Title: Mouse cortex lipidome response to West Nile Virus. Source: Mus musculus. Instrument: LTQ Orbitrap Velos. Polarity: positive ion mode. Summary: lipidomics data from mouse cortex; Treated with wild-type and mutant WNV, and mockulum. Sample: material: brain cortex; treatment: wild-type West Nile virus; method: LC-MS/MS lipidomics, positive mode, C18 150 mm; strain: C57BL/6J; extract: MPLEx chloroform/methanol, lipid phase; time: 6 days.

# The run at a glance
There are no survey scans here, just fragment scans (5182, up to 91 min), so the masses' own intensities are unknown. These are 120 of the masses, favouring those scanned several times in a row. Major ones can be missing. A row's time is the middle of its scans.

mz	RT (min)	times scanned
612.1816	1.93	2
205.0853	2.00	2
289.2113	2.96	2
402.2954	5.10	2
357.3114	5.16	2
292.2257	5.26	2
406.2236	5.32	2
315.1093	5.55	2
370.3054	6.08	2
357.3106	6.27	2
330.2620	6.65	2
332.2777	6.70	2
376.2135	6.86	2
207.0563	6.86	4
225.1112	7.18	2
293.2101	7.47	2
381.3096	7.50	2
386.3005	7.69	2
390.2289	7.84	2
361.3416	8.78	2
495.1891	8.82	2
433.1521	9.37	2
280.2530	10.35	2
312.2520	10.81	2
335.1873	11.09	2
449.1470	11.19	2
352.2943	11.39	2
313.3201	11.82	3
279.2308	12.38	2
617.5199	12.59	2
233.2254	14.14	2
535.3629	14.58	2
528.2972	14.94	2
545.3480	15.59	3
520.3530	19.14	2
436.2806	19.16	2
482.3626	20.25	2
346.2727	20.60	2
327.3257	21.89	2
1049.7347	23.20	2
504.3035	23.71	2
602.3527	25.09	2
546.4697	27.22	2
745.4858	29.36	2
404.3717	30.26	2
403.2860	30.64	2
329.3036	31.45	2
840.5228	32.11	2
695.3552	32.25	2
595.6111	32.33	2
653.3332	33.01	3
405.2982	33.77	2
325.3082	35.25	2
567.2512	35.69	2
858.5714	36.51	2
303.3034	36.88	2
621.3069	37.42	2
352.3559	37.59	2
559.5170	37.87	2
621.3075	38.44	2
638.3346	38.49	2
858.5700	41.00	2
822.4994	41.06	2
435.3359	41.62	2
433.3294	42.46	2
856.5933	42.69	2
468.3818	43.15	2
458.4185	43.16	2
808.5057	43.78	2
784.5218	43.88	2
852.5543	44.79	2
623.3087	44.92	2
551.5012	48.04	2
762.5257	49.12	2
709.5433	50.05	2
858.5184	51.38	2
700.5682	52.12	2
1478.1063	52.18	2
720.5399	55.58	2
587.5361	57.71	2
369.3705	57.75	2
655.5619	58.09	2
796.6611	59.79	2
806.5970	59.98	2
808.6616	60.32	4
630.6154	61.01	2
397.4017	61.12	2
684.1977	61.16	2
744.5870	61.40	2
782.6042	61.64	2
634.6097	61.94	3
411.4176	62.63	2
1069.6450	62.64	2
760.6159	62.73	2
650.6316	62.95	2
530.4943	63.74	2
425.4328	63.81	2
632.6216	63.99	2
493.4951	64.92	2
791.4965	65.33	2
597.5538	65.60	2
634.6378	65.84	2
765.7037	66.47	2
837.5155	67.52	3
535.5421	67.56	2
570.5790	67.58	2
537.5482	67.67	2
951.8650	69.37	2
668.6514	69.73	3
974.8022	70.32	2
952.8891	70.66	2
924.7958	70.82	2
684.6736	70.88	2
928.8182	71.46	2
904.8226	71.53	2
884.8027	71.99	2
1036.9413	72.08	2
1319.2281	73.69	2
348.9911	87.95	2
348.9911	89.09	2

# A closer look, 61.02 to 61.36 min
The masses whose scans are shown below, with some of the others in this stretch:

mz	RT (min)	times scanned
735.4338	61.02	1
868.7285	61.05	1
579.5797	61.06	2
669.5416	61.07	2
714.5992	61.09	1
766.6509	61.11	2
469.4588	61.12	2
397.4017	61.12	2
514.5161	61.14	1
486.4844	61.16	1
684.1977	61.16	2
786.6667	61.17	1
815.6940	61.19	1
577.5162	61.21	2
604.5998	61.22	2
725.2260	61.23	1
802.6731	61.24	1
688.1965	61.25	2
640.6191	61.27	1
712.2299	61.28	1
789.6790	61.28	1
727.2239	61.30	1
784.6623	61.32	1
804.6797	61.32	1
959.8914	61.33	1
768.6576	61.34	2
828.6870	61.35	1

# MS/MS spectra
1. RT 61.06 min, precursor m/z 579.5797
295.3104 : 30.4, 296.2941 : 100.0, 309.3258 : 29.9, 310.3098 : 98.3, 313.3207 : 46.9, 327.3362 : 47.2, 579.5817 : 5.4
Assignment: Likely N-[2-(heptadecanoylamino)ethyl]octadecanamide, CCCCCCCCCCCCCCCCCC(=O)NCCNC(=O)CCCCCCCCCCCCCCCC or a close isomer (C37H74N2O2, [M+H]+).
Peak formulas, by exact mass: 579.5817: precursor; 327.3362: C20H43N2O+; 313.3207: C19H41N2O+; 310.3098: C20H40NO+; 309.3258: C20H41N2+; 296.2941: C19H38NO+; 295.3104: C19H39N2+

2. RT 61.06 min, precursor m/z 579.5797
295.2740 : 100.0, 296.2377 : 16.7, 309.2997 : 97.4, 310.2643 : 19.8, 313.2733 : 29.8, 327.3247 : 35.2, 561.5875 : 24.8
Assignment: Ion formula C37H75N2O2+; adduct and structure open. This scan alone may not settle the call.

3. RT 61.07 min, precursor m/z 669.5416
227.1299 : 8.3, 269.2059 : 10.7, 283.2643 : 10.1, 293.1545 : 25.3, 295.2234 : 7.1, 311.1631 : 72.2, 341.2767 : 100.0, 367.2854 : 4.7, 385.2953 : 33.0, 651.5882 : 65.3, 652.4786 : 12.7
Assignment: Best ion formula, uncertain: C43H73O5+.

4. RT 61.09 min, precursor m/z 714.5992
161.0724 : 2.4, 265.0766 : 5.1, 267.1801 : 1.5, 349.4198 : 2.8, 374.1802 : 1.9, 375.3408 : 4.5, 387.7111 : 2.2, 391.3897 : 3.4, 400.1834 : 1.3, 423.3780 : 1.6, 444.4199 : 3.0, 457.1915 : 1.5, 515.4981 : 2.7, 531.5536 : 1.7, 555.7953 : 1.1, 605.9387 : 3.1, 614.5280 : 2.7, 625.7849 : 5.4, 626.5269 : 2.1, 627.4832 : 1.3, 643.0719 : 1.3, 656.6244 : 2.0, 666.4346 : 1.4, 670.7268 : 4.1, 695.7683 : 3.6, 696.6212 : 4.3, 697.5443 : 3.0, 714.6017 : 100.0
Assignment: Best ion formula, uncertain: C45H80NO5+. This scan alone may not settle the call.

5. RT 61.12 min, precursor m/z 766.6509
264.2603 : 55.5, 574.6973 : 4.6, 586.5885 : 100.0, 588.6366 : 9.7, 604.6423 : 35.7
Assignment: Tentatively the lipid HexCer 40:1;O2 (C46H89NO8, [M+H-H2O]+).
Peak formulas, by exact mass: 586.5885: C40H76NO+ (C6H12O6 lost)

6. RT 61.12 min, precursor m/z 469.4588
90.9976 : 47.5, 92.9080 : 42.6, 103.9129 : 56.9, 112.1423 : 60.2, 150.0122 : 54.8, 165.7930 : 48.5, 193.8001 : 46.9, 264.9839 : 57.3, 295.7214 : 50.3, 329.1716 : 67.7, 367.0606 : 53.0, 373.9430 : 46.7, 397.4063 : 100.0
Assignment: Best ion formula, uncertain: C30H61O3+. This scan alone may not settle the call.

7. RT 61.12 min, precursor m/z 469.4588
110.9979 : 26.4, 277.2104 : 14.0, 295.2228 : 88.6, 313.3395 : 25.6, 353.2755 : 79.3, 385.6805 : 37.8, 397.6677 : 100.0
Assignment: Best ion formula, uncertain: C30H61O3+. This scan alone may not settle the call.

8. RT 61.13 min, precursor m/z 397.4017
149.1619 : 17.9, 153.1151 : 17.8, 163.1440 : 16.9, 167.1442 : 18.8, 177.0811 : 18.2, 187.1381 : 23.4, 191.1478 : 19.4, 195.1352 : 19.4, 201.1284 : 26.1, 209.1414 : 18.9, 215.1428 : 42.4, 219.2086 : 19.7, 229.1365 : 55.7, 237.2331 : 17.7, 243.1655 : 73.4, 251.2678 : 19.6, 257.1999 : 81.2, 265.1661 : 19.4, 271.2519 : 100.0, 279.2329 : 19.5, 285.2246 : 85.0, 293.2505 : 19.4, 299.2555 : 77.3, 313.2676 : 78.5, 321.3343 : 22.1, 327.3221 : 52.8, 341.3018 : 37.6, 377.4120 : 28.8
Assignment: Best ion formula, uncertain: C26H53O2+. Some main peaks are unassigned, so the spectrum may be mixed.

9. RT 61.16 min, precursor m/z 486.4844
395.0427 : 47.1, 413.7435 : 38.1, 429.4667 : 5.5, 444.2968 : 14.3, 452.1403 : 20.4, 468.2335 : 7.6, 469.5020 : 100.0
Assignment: Best ion formula, uncertain: C30H64NO3+. This scan alone may not settle the call. Some main peaks are unassigned, so the spectrum may be mixed.

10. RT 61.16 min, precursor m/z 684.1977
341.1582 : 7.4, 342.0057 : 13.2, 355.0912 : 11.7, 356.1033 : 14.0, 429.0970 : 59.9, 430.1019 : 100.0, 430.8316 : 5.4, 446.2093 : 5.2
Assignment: Reads as siloxane background ion. This scan alone may not settle the call.

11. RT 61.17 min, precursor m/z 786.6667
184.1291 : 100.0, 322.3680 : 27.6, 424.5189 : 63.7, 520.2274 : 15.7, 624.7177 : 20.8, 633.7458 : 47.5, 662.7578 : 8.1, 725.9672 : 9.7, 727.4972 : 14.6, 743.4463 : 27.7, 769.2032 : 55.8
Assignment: Best ion formula, uncertain: C46H90NO8+. The selected precursor is its M+2 isotope peak.

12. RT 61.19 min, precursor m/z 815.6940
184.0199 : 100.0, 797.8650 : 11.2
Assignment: Best ion formula, uncertain: C47H96N2O6P+. This scan alone may not settle the call.

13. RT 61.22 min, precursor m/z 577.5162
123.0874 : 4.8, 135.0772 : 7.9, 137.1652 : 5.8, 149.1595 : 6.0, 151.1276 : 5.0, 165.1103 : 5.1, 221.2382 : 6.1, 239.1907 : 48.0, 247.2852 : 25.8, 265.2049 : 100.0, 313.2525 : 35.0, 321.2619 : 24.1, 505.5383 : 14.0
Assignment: Ion formula C37H69O4+; adduct and structure open. This scan alone may not settle the call.

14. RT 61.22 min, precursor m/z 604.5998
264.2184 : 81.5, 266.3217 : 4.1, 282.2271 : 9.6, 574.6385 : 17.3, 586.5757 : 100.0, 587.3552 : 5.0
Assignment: Best ion formula, uncertain: C40H78NO2+. This scan alone may not settle the call. Some main peaks are unassigned, so the spectrum may be mixed.

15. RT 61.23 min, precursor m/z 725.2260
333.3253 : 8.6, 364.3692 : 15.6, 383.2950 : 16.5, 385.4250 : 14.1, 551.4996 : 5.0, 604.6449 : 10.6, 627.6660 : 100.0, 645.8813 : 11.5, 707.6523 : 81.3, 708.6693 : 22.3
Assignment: Best ion formula, uncertain: C33H41O18+. This scan alone may not settle the call. Some main peaks are unassigned, so the spectrum may be mixed.

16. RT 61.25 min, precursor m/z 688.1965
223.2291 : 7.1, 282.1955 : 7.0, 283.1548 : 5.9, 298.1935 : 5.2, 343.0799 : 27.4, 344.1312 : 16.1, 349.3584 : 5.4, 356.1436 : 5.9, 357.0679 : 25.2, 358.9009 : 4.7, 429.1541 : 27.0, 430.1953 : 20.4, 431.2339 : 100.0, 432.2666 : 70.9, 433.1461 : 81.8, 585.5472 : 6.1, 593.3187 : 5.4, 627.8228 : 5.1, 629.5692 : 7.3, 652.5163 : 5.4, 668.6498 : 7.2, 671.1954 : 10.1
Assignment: Ranked ion formulas (unconfirmed): C34H35NNaO13+ 0.14. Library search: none.

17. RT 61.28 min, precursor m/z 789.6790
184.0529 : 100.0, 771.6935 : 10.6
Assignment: Best ion formula, uncertain: C45H94N2O6P+. This scan alone may not settle the call.

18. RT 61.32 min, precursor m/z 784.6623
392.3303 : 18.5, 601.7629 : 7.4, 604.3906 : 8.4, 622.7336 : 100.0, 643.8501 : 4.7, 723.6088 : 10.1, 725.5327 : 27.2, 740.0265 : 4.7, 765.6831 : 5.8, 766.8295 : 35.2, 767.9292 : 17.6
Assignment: Best ion formula, uncertain: C46H90NO8+. This scan alone may not settle the call. Some main peaks are unassigned, so the spectrum may be mixed.

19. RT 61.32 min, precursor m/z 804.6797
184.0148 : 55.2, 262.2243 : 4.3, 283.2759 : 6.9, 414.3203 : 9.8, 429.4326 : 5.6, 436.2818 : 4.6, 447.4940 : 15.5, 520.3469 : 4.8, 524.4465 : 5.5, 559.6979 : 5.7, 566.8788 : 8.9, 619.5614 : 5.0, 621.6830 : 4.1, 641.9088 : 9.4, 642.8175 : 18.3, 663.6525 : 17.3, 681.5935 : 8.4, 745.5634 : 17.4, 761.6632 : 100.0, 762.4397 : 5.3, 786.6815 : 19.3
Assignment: Best ion formula, uncertain: C46H95NO7P+. This scan alone may not settle the call.
Peak formulas, by exact mass: 184.0148: C7H7NO3P+

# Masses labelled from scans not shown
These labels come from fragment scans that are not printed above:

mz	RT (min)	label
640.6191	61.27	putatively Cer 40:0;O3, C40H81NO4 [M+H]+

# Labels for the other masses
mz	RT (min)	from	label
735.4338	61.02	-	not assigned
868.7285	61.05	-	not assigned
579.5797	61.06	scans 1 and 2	likely N-[2-(heptadecanoylamino)ethyl]octadecanamide or an isomer, C37H74N2O2 [M+H]+, usually a lab contaminant
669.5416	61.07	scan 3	tentatively C43H73O5+
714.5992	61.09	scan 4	tentatively C45H80NO5+
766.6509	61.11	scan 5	tentatively HexCer 40:1;O2, C46H89NO8 [M+H-H2O]+
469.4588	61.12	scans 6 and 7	tentatively C30H61O3+
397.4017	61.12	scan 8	tentatively C26H53O2+ (the spectrum may be mixed)
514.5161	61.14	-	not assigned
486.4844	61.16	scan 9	tentatively C30H64NO3+ (the spectrum may be mixed)
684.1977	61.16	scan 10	probably a siloxane background ion
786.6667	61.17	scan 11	perhaps an isotope peak of C46H90NO8+
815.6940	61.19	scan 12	tentatively C47H96N2O6P+
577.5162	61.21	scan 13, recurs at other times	probably C37H69O4+ (perhaps background, or a peak's tail)
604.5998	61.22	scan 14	tentatively C40H78NO2+ (the spectrum may be mixed)
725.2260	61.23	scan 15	tentatively C33H41O18+ (the spectrum may be mixed)
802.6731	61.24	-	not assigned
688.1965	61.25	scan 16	not assigned
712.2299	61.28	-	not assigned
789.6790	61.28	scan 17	tentatively C45H94N2O6P+
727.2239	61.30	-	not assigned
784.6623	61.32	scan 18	tentatively C46H90NO8+ (the spectrum may be mixed)
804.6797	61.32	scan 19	tentatively C46H95NO7P+
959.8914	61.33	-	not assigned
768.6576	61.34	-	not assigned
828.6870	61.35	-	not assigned